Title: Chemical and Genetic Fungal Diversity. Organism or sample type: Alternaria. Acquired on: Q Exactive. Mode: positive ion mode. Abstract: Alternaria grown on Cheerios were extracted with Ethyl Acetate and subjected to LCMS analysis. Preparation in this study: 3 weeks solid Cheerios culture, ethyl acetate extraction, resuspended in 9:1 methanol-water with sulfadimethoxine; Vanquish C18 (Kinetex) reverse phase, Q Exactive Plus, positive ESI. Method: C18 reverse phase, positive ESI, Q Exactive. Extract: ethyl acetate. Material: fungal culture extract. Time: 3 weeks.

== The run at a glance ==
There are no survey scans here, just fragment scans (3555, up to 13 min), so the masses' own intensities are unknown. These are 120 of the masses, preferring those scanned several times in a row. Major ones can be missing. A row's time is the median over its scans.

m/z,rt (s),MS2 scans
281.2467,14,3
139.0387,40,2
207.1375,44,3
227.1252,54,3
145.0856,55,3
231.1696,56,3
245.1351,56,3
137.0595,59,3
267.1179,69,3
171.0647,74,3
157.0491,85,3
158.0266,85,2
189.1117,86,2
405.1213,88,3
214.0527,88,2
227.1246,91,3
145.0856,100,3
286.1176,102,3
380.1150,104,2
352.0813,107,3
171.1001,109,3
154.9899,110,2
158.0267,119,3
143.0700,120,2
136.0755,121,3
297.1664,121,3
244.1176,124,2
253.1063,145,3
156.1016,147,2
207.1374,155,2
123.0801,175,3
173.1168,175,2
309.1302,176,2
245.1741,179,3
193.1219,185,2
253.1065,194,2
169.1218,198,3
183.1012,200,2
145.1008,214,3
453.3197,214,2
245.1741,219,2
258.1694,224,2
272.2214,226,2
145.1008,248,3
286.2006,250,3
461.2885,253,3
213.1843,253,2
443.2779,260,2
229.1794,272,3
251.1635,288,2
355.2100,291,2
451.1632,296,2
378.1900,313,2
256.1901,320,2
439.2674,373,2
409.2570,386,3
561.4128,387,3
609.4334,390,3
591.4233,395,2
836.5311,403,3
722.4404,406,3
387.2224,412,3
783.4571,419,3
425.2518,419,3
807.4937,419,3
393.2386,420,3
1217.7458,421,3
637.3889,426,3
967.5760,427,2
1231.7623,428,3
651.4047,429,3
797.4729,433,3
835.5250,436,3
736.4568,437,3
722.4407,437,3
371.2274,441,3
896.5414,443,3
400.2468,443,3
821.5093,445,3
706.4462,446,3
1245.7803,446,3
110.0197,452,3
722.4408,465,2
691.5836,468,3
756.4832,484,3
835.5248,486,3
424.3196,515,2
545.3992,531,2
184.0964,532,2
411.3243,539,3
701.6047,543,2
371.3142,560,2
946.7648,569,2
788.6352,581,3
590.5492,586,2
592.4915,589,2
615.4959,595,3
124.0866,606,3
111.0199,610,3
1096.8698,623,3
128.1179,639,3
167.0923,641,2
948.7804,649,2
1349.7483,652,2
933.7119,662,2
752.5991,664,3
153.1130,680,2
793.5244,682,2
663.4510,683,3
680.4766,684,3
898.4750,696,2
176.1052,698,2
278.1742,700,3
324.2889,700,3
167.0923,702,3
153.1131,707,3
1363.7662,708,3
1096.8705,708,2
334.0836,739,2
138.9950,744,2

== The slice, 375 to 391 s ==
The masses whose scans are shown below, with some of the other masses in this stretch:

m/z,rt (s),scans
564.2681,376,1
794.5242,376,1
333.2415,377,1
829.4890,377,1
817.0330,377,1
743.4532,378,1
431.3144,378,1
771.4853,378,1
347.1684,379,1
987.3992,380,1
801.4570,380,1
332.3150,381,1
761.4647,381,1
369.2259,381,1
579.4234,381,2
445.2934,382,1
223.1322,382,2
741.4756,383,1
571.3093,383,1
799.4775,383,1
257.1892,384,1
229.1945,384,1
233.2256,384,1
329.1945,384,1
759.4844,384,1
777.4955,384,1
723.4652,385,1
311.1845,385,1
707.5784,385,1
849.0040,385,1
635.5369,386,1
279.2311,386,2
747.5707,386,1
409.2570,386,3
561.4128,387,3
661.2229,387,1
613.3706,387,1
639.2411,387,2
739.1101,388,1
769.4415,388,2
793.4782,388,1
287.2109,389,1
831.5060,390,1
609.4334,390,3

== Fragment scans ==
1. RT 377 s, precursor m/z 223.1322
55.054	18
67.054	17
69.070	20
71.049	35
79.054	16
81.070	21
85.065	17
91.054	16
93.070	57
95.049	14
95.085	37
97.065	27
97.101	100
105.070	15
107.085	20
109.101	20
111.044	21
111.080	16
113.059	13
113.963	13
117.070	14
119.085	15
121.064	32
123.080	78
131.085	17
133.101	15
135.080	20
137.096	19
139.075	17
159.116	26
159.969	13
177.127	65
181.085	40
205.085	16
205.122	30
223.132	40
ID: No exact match. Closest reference: 2-(6-hydroxy-6-methyloctyl)-2H-furan-5-one, CCC(C)(O)CCCCCC1C=CC(=O)O1 ([M+H-H2O]+ 209.1536), shifted by +13.9793 (+O -H2). 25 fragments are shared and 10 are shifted. That gives C13H19O3+. The formula is firmer than the structure.
Annotated peaks: 55.054 C4H7+ loss of C9H12O3; 67.054 C5H7+ loss of C8H12O3; 69.070 C5H9+ loss of C8H10O3; 71.049 C4H7O+ loss of C9H12O2; 79.054 C6H7+ loss of C7H12O3; 81.070 C6H9+ loss of C7H10O3; 85.065 C5H9O+ loss of C8H10O2; 91.054 C7H7+ loss of C6H12O3; 93.070 C7H9+ loss of C6H10O3; 95.049 C6H7O+ loss of C7H12O2; 95.085 C7H11+ loss of C6H8O3; 97.065 C6H9O+ loss of C7H10O2; 97.101 C7H13+ loss of C6H6O3; 105.070 C8H9+ loss of C5H10O3; 107.085 C8H11+ loss of C5H8O3; 109.101 C8H13+ loss of C5H6O3; 111.080 C7H11O+ loss of C6H8O2; 113.059 C6H9O2+ loss of C7H10O; 117.070 C9H9+ loss of C4H10O3; 119.085 C9H11+ loss of C4H8O3; 121.064 C8H9O+ loss of C5H10O2; 123.080 C8H11O+ loss of C5H8O2; 131.085 C10H11+ loss of C3H8O3; 133.101 C10H13+ loss of C3H6O3; 135.080 C9H11O+ loss of C4H8O2; 137.096 C9H13O+ loss of C4H6O2; 139.075 C8H11O2+ loss of C5H8O; 177.127 C12H17O+ loss of CH2O2; 181.085 C10H13O3+ loss of C3H6; 205.122 C13H17O2+ loss of H2O; 223.132 C13H19O3+ (precursor)

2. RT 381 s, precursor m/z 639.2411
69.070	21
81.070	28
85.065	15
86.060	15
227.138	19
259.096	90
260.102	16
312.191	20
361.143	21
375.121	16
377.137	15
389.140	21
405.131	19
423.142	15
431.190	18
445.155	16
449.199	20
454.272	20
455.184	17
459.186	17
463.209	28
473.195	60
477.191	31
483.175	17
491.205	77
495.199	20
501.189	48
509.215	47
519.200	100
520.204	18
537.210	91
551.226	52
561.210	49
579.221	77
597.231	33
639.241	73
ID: Tentatively CC(=O)OC1(C)C(=O)C2=COC3(C=C2C(=C2C(=O)C(C)(OC(C)=O)C(=O)C4=COC5(CCCC(C)O5)CC42)C1=O)CCCC(C)O3 (C34H38O12, [M+H]+).
Structure candidates for C34H38O12 [M+H]+, most likely first: CC(=O)OC1(C)C(=O)C2=COC3(C=C2C(=C2C(=O)C(C)(OC(C)=O)C(=O)C4=COC5(CCCC(C)O5)CC42)C1=O)CCCC(C)O3: 0.70; Cochliodone H, CC(=O)OC1(C)C(=O)C2=COC(CCCC(C)O)=CC2=C(C2=C3CC4(CCCC(C)O4)OC=C3C(=O)C(C)(OC(C)=O)C2=O)C1=O: 0.05; something else: 0.25
Annotated peaks: 69.070 C5H9+; 81.070 C6H9+; 85.065 C5H9O+; 259.096 C15H15O4+; 361.143 C23H21O4+; 375.121 C23H19O5+; 377.137 C23H21O5+; 405.131 C24H21O6+; 423.142 C24H23O7+; 431.190 C20H31O10+; 455.184 C29H27O5+ loss of C5H12O7; 459.186 C21H31O11+ loss of C13H8O; 463.209 C28H31O6+ loss of C6H8O6; 473.195 C29H29O6+ loss of C5H10O6; 477.191 C28H29O7+ loss of C6H10O5; 491.205 C29H31O7+ loss of C5H8O5; 495.199 C28H31O8+ loss of C6H8O4; 501.189 C30H29O7+ loss of C4H10O5; 509.215 C29H33O8+ loss of C5H6O4; 519.200 C30H31O8+ loss of C4H8O4; 537.210 C30H33O9+ loss of C4H6O3; 551.226 C31H35O9+ loss of C3H4O3; 561.210 C32H33O9+ loss of C2H6O3; 579.221 C32H35O10+ loss of C2H4O2; 597.231 C32H37O11+ loss of C2H2O; 639.241 C34H39O12+ (precursor)

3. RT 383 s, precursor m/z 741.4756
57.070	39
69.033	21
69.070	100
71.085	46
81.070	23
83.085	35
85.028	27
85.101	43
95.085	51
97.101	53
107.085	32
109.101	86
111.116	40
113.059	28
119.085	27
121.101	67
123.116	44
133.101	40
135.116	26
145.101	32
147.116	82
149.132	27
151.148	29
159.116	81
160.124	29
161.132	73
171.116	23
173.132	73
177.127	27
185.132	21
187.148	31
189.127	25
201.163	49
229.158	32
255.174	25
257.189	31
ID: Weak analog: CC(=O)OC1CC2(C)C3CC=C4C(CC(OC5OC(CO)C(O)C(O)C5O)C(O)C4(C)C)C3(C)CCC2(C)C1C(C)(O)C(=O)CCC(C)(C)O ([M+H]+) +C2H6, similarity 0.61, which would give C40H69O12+. Ranked ion formulas (unconfirmed): C40H69O12+, score 0.69. Top candidate: [M+H]+ of C40H68O12. If C40H69O12+: assigned product ions: 257.189 C18H25O+, 255.174 C18H23O+, 229.158 C16H21O+, 201.163 C15H21+, 189.127 C13H17O+, 187.148 C14H19+, 185.132 C14H17+, 177.127 C12H17O+, 173.132 C13H17+, 171.116 C13H15+, 161.132 C12H17+, 159.116 C12H15+, 151.148 C11H19+, 149.132 C11H17+, 147.116 C11H15+, 145.101 C11H13+, 135.116 C10H15+, 133.101 C10H13+, 123.116 C9H15+, 119.085 C9H11+, 113.059 C6H9O2+, 111.116 C8H15+, 109.101 C8H13+, 107.085 C8H11+, 97.101 C7H13+, 95.085 C7H11+, 85.101 C6H13+, 85.028 C4H5O2+, 83.085 C6H11+, 81.070 C6H9+, 71.085 C5H11+, 69.070 C5H9+, 69.033 C4H5O+, 57.070 C4H9+.

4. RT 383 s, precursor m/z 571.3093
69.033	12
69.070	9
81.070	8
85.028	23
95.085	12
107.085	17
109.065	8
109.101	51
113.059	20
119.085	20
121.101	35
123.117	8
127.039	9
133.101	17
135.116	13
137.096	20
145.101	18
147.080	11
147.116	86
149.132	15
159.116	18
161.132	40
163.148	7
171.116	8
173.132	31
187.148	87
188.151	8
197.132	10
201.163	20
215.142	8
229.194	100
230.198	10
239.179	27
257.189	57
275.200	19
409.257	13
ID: C29H47O11+; most likely C29H46O11 as [M+H]+. No structure assigned.
Annotated peaks: 69.033 C4H5O+; 69.070 C5H9+; 81.070 C6H9+; 85.028 C4H5O2+; 95.085 C7H11+; 107.085 C8H11+; 109.065 C7H9O+; 109.101 C8H13+; 113.059 C6H9O2+; 119.085 C9H11+; 123.117 C9H15+; 127.039 C6H7O3+; 133.101 C10H13+; 135.116 C10H15+; 137.096 C9H13O+; 145.101 C11H13+; 147.080 C10H11O+; 147.116 C11H15+; 149.132 C11H17+; 159.116 C12H15+; 161.132 C12H17+; 163.148 C12H19+; 171.116 C13H15+; 173.132 C13H17+; 187.148 C14H19+; 197.132 C15H17+; 201.163 C15H21+; 215.142 C15H19O+; 229.194 C17H25+; 239.179 C18H23+; 257.189 C18H25O+; 275.200 C18H27O2+; 409.257 C23H37O6+ loss of C6H10O5

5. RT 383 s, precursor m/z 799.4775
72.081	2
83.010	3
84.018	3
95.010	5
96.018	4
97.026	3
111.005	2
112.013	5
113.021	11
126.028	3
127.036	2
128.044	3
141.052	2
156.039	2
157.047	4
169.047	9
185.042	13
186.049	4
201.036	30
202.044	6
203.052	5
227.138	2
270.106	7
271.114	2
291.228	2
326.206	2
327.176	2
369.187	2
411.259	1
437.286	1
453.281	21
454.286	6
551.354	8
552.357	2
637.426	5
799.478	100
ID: Tentative composition C40H72NaO14+.
Structure candidates for C40H72O14 [M+Na]+, most likely first: Roselipin 1B, CCC(C)CC(C)CC(C)C(OC1OC(CO)C(O)C(O)C1O)C(C)C=C(C)C(O)C(C)C=C(C)C(O)C(C)C=C(C)C(=O)OCC(O)C(O)C(O)CO: 0.27; CCC(C)CC(C)CC(C)C(OC1OC(CO)C(O)C(O)C1O)C(C)C=C(C)CC(C)(O)C=C(C)C(O)C(C)C=C(C)C(=O)OCC(O)C(O)C(O)CO: 0.03; something else: 0.70
Annotated peaks: 83.010 C2H4NaO2+; 95.010 C3H4NaO2+; 97.026 C3H6NaO2+; 111.005 C3H4NaO3+; 113.021 C3H6NaO3+; 127.036 C4H8NaO3+; 141.052 C5H10NaO3+; 157.047 C5H10NaO4+; 169.047 C6H10NaO4+; 185.042 C6H10NaO5+; 201.036 C6H10NaO6+; 203.052 C6H12NaO6+; 271.114 C11H20NaO6+; 291.228 C17H32NaO2+; 327.176 C15H28NaO6+; 369.187 C17H30NaO7+; 411.259 C19H39O9+; 437.286 C23H42NaO6+; 453.281 C23H42NaO7+; 637.426 C34H62NaO9+ loss of C6H10O5; 799.478 C40H72NaO14+ (precursor)

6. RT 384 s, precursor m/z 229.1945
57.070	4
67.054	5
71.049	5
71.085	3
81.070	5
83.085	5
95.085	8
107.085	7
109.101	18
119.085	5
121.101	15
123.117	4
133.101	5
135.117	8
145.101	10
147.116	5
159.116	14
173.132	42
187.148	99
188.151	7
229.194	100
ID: The ion is C17H25+.
Annotated peaks: 57.070 C4H9+ loss of C13H16; 67.054 C5H7+ loss of C12H18; 81.070 C6H9+ loss of C11H16; 83.085 C6H11+ loss of C11H14; 95.085 C7H11+ loss of C10H14; 107.085 C8H11+ loss of C9H14; 109.101 C8H13+ loss of C9H12; 119.085 C9H11+ loss of C8H14; 123.117 C9H15+ loss of C8H10; 133.101 C10H13+ loss of C7H12; 135.117 C10H15+ loss of C7H10; 145.101 C11H13+ loss of C6H12; 147.116 C11H15+ loss of C6H10; 159.116 C12H15+ loss of C5H10; 173.132 C13H17+ loss of C4H8; 187.148 C14H19+ loss of C3H6; 229.194 C17H25+ (precursor)

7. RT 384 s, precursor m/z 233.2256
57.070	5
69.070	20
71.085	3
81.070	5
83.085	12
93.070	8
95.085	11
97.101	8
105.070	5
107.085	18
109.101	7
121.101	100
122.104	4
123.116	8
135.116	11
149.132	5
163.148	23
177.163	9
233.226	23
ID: The ion is C17H29+.
Annotated peaks: 57.070 C4H9+ loss of C13H20; 69.070 C5H9+ loss of C12H20; 81.070 C6H9+ loss of C11H20; 83.085 C6H11+ loss of C11H18; 93.070 C7H9+ loss of C10H20; 95.085 C7H11+ loss of C10H18; 97.101 C7H13+ loss of C10H16; 105.070 C8H9+ loss of C9H20; 107.085 C8H11+ loss of C9H18; 109.101 C8H13+ loss of C9H16; 123.116 C9H15+ loss of C8H14; 135.116 C10H15+ loss of C7H14; 149.132 C11H17+ loss of C6H12; 163.148 C12H19+ loss of C5H10; 177.163 C13H21+ loss of C4H8; 233.226 C17H29+ (precursor)

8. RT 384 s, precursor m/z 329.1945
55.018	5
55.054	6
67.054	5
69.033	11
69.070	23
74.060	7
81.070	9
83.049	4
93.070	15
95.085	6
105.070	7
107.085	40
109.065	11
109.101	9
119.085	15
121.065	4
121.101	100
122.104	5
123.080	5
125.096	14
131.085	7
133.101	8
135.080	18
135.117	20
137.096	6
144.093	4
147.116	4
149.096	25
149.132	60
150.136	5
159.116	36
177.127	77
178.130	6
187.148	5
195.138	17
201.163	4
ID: Tentative composition C17H29O6+.
Structure candidates for C17H28O6 [M+H]+, most likely first: Cytospolide J, CC(=O)OCCCCCC1OC(=O)C(C)C(O)C=CCCC1O: 0.12; Cytospolide I, CC(=O)OC(C)CCCC1OC(=O)C(C)C(O)C=CCCC1O: 0.07; Cytospolide G, CC(=O)OC1C=CCCC(O)C(CCCC(C)O)OC(=O)C1C: 0.03; something else: 0.78
Annotated peaks: 55.018 C3H3O+; 55.054 C4H7+; 67.054 C5H7+; 69.033 C4H5O+; 69.070 C5H9+; 81.070 C6H9+; 83.049 C5H7O+; 93.070 C7H9+; 95.085 C7H11+; 105.070 C8H9+; 107.085 C8H11+; 109.065 C7H9O+; 109.101 C8H13+; 119.085 C9H11+; 121.065 C8H9O+; 123.080 C8H11O+; 125.096 C8H13O+; 131.085 C10H11+; 133.101 C10H13+ loss of C7H16O6; 135.080 C9H11O+ loss of C8H18O5; 135.117 C10H15+ loss of C7H14O6; 137.096 C9H13O+ loss of C8H16O5; 149.096 C10H13O+ loss of C7H16O5; 149.132 C11H17+ loss of C6H12O6; 159.116 C12H15+; 177.127 C12H17O+ loss of C5H12O5; 187.148 C14H19+; 195.138 C12H19O2+ loss of C5H10O4

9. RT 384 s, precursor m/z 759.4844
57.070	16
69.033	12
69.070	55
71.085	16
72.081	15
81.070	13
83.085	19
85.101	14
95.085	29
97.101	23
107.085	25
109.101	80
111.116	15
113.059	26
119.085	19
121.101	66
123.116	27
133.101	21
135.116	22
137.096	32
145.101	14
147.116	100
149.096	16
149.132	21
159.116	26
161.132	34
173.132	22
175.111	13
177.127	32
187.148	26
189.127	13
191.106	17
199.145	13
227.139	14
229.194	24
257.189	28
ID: Fragments with one fitting formula: 173.132 C13H17+, 161.132 C12H17+, 159.116 C12H15+, 149.132 C11H17+, 149.096 C10H13O+, 147.116 C11H15+, 145.101 C11H13+, 137.096 C9H13O+, 135.116 C10H15+, 133.101 C10H13+, 123.116 C9H15+, 119.085 C9H11+, 113.059 C6H9O2+, 111.116 C8H15+, 109.101 C8H13+, 107.085 C8H11+, 97.101 C7H13+, 95.085 C7H11+, 85.101 C6H13+, 83.085 C6H11+, 81.070 C6H9+, 72.081 C4H10N+, 71.085 C5H11+, 69.070 C5H9+, 69.033 C4H5O+, 57.070 C4H9+.

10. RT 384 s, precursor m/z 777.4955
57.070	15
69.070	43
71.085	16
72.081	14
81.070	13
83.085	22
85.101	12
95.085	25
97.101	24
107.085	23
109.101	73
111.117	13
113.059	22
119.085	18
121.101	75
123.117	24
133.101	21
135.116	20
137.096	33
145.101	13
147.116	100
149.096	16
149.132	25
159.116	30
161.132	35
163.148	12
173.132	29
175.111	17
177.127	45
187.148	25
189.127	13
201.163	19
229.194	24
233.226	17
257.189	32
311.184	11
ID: Fragments with one fitting formula: 173.132 C13H17+, 163.148 C12H19+, 161.132 C12H17+, 159.116 C12H15+, 149.132 C11H17+, 149.096 C10H13O+, 147.116 C11H15+, 145.101 C11H13+, 137.096 C9H13O+, 135.116 C10H15+, 133.101 C10H13+, 123.117 C9H15+, 119.085 C9H11+, 113.059 C6H9O2+, 111.117 C8H15+, 109.101 C8H13+, 107.085 C8H11+, 97.101 C7H13+, 95.085 C7H11+, 85.101 C6H13+, 83.085 C6H11+, 81.070 C6H9+, 72.081 C4H10N+, 71.085 C5H11+, 69.070 C5H9+, 57.070 C4H9+.

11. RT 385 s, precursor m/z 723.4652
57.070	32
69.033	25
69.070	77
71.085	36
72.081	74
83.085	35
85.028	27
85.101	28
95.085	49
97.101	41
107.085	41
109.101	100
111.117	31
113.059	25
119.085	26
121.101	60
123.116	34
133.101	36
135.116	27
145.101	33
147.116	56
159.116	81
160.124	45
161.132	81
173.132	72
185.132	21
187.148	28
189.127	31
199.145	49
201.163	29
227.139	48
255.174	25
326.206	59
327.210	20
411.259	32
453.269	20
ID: Fragments with one fitting formula: 173.132 C13H17+, 161.132 C12H17+, 159.116 C12H15+, 147.116 C11H15+, 145.101 C11H13+, 135.116 C10H15+, 133.101 C10H13+, 123.116 C9H15+, 119.085 C9H11+, 113.059 C6H9O2+, 111.117 C8H15+, 109.101 C8H13+, 107.085 C8H11+, 97.101 C7H13+, 95.085 C7H11+, 85.101 C6H13+, 85.028 C4H5O2+, 83.085 C6H11+, 72.081 C4H10N+, 71.085 C5H11+, 69.070 C5H9+, 69.033 C4H5O+, 57.070 C4H9+.

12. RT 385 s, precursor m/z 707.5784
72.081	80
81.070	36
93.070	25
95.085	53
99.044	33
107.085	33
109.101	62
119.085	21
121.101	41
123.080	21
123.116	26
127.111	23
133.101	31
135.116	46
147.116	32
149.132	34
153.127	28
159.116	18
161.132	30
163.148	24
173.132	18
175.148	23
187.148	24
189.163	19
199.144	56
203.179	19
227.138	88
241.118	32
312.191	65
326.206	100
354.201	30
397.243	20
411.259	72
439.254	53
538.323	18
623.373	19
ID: Fragments with one fitting formula: 173.132 C13H17+, 163.148 C12H19+, 161.132 C12H17+, 159.116 C12H15+, 153.127 C10H17O+, 149.132 C11H17+, 147.116 C11H15+, 135.116 C10H15+, 133.101 C10H13+, 127.111 C8H15O+, 123.116 C9H15+, 123.080 C8H11O+, 119.085 C9H11+, 109.101 C8H13+, 107.085 C8H11+, 99.044 C5H7O2+, 95.085 C7H11+, 93.070 C7H9+, 81.070 C6H9+, 72.081 C4H10N+.

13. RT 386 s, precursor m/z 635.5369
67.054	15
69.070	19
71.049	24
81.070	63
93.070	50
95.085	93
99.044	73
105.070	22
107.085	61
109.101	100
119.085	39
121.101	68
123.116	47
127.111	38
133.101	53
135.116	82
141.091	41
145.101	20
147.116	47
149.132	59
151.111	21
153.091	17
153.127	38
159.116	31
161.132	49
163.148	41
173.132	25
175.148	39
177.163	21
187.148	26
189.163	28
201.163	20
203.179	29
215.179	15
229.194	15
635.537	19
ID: Ion C43H71O3+; neutral C43H70O3, RDBE 9; structure open.
Annotated peaks: 67.054 C5H7+; 69.070 C5H9+; 71.049 C4H7O+; 81.070 C6H9+; 93.070 C7H9+; 95.085 C7H11+; 99.044 C5H7O2+; 105.070 C8H9+; 107.085 C8H11+; 109.101 C8H13+; 119.085 C9H11+; 123.116 C9H15+; 127.111 C8H15O+; 133.101 C10H13+; 135.116 C10H15+; 141.091 C8H13O2+; 145.101 C11H13+; 147.116 C11H15+; 149.132 C11H17+; 151.111 C10H15O+; 153.091 C9H13O2+; 153.127 C10H17O+; 159.116 C12H15+; 161.132 C12H17+; 163.148 C12H19+; 173.132 C13H17+; 175.148 C13H19+; 177.163 C13H21+; 187.148 C14H19+; 189.163 C14H21+; 201.163 C15H21+; 203.179 C15H23+; 215.179 C16H23+; 229.194 C17H25+; 635.537 C43H71O3+ (precursor)

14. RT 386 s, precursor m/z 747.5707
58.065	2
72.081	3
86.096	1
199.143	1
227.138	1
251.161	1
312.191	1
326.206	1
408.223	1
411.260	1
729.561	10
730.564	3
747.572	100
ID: Tentative composition C40H79N2O10+. This ion alone may not settle the call.
Annotated peaks: 58.065 C3H8N+; 72.081 C4H10N+; 86.096 C5H12N+; 199.143 C10H19N2O2+; 227.138 C11H19N2O3+; 408.223 C18H34NO9+; 729.561 C40H77N2O9+ loss of H2O; 747.572 C40H79N2O10+ (precursor)

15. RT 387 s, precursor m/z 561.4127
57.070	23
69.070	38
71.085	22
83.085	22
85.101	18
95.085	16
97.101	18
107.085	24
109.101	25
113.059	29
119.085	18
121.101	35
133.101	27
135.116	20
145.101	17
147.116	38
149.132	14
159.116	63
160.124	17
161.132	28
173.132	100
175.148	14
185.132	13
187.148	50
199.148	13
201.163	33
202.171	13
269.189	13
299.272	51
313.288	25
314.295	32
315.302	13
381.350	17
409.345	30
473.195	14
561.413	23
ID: C34H57O6+; most likely C34H56O6 as [M+H]+. No structure assigned.
Annotated peaks: 57.070 C4H9+; 69.070 C5H9+; 71.085 C5H11+; 83.085 C6H11+; 85.101 C6H13+; 95.085 C7H11+; 97.101 C7H13+; 107.085 C8H11+; 109.101 C8H13+; 113.059 C6H9O2+; 119.085 C9H11+; 133.101 C10H13+; 135.116 C10H15+; 145.101 C11H13+; 147.116 C11H15+; 149.132 C11H17+; 159.116 C12H15+; 160.124 C12H16+•; 161.132 C12H17+; 173.132 C13H17+; 175.148 C13H19+; 185.132 C14H17+; 187.148 C14H19+; 199.148 C15H19+; 201.163 C15H21+; 202.171 C15H22+•; 269.189 C19H25O+; 299.272 C22H35+; 313.288 C23H37+; 314.295 C23H38+•; 381.350 C28H45+ loss of C6H12O6; 409.345 C29H45O+ loss of C5H12O5; 561.413 C34H57O6+ (precursor)

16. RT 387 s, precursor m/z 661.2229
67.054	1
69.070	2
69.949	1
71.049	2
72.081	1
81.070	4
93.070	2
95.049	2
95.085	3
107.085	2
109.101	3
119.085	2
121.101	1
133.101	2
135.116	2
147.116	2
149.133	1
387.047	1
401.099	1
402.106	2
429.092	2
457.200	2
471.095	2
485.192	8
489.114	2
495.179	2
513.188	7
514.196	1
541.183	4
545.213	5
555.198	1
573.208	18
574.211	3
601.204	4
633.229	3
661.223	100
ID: Appears at about the same time as scan 2, and together they fit one molecule, C34H38O12, as [M+H]+ there and [M+Na]+ here. [M+Na]+ of C34H38O12, probably CC(=O)OC1(C)C(=O)C2=COC3(C=C2C(=C2C(=O)C(C)(OC(C)=O)C(=O)C4=COC5(CCCC(C)O5)CC42)C1=O)CCCC(C)O3.
Structure candidates for C34H38O12 [M+Na]+, most likely first: CC(=O)OC1(C)C(=O)C2=COC3(C=C2C(=C2C(=O)C(C)(OC(C)=O)C(=O)C4=COC5(CCCC(C)O5)CC42)C1=O)CCCC(C)O3: 0.71; something else: 0.29
Annotated peaks: 67.054 C5H7+; 69.070 C5H9+; 71.049 C4H7O+; 81.070 C6H9+; 93.070 C7H9+; 95.049 C6H7O+; 95.085 C7H11+; 107.085 C8H11+; 109.101 C8H13+; 119.085 C9H11+; 133.101 C10H13+; 135.116 C10H15+; 147.116 C11H15+; 149.133 C11H17+; 401.099 C22H18NaO6+; 429.092 C23H18NaO7+; 457.200 C29H29O5+; 485.192 C28H30NaO6+ loss of C6H8O6; 489.114 C25H22NaO9+ loss of C9H16O3; 495.179 C31H27O6+; 545.213 C30H34NaO8+ loss of C4H4O4; 573.208 C31H34NaO9+ loss of C3H4O3; 633.229 C33H38NaO11+ loss of CO; 661.223 C34H38NaO12+ (precursor)

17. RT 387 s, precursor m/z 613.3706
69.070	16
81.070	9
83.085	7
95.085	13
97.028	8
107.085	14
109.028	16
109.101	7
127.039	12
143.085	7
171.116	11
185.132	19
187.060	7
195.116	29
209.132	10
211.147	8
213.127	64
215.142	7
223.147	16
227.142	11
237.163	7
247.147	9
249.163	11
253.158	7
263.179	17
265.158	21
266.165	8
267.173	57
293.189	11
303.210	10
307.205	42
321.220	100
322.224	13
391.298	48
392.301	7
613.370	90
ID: Ranked ion formulas (unconfirmed): C36H53O8+, score 0.64. Top candidate: [M+H]+ of C36H52O8. If C36H53O8+: assigned product ions: 391.298 C28H39O+, 321.220 C23H29O+, 307.205 C22H27O+, 303.210 C23H27+, 293.189 C21H25O+, 267.173 C19H23O+, 265.158 C19H21O+, 263.179 C20H23+, 253.158 C18H21O+, 249.163 C19H21+, 247.147 C19H19+, 237.163 C18H21+, 227.142 C16H19O+, 223.147 C17H19+, 215.142 C15H19O+, 213.127 C15H17O+, 211.147 C16H19+, 209.132 C16H17+, 195.116 C15H15+, 187.060 C8H11O5+, 185.132 C14H17+, 171.116 C13H15+, 143.085 C11H11+, 127.039 C6H7O3+, 109.101 C8H13+, 109.028 C6H5O2+, 107.085 C8H11+, 97.028 C5H5O2+, 95.085 C7H11+, 83.085 C6H11+, 81.070 C6H9+, 69.070 C5H9+.

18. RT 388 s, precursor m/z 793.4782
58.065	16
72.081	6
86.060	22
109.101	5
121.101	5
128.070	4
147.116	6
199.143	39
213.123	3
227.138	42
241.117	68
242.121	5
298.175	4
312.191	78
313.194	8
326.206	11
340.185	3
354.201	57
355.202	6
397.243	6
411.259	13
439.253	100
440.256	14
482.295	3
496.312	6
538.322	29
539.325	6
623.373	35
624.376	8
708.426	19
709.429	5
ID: Fragments with one fitting formula: 147.116 C11H15+, 109.101 C8H13+, 86.060 C4H8NO+, 72.081 C4H10N+, 58.065 C3H8N+.

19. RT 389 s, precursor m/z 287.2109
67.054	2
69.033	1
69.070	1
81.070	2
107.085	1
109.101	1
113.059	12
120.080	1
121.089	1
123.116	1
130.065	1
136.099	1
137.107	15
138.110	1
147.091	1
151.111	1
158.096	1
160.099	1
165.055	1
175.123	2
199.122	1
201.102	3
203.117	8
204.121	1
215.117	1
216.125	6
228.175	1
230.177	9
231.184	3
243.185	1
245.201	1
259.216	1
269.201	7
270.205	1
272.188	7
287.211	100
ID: C18H27N2O+; most likely C18H26N2O as [M+H]+. No structure assigned.
Annotated peaks: 67.054 C5H7+; 69.033 C4H5O+; 81.070 C6H9+; 120.080 C8H10N+ loss of C10H17NO; 137.107 C8H13N2+ loss of C10H14O; 175.123 C11H15N2+ loss of C7H12O; 199.122 C13H15N2+ loss of C5H12O; 201.102 C12H13N2O+ loss of C6H14; 203.117 C12H15N2O+ loss of C6H12; 215.117 C13H15N2O+ loss of C5H12; 216.125 C13H16N2O+•; 230.177 C15H22N2+•; 231.184 C15H23N2+ loss of C3H4O; 243.185 C16H23N2+ loss of C2H4O; 245.201 C16H25N2+ loss of C2H2O; 259.216 C17H27N2+ loss of CO; 269.201 C18H25N2+ loss of H2O; 272.188 C17H24N2O+•; 287.211 C18H27N2O+ (precursor)

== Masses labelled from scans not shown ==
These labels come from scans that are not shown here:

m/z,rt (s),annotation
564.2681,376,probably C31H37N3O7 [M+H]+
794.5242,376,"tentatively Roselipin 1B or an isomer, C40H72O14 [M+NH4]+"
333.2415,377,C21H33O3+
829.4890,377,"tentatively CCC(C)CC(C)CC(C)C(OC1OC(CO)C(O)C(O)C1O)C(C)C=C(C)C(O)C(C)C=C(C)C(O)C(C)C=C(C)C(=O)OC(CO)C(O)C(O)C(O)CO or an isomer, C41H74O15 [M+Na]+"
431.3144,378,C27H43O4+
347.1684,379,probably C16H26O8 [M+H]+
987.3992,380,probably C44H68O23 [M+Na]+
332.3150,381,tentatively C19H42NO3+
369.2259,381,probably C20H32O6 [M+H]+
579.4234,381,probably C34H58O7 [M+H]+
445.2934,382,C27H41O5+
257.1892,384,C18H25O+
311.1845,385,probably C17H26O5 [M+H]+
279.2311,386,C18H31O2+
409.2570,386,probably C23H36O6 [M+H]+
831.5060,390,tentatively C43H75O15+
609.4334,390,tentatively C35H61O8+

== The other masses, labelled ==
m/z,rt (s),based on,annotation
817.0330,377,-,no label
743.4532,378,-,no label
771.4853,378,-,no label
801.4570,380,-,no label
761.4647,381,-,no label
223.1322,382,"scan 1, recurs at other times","C13H19O3+ (perhaps background, or a peak's tail)"
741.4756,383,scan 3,no label
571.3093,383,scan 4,probably C29H46O11 [M+H]+
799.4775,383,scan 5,tentatively C40H72NaO14+
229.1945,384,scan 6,C17H25+
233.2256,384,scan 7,C17H29+
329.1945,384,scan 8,tentatively C17H29O6+
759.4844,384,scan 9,no label
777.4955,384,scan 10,no label
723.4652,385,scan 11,no label
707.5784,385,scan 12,no label
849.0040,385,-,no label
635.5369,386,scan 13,C43H71O3+
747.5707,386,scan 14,tentatively C40H79N2O10+
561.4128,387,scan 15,probably C34H56O6 [M+H]+
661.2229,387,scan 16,"likely CC(=O)OC1(C)C(=O)C2=COC3(C=C2C(=C2C(=O)C(C)(OC(C)=O)C(=O)C4=COC5(CCCC(C)O5)CC42)C1=O)CCCC(C)O3, C34H38O12 [M+Na]+"
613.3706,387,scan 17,no label
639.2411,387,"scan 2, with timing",probably [M+H]+ of the molecule that gives 661.2229 (C34H38O12)
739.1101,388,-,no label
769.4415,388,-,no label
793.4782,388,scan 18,no label
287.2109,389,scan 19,probably C18H26N2O [M+H]+

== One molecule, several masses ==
- At 387 s, 2 masses probably come from one molecule, likely CC(=O)OC1(C)C(=O)C2=COC3(C=C2C(=C2C(=O)C(C)(OC(C)=O)C(=O)C4=COC5(CCCC(C)O5)CC42)C1=O)CCCC(C)O3 (C34H38O12): 661.2229 [M+Na]+ and 639.2411 [M+H]+.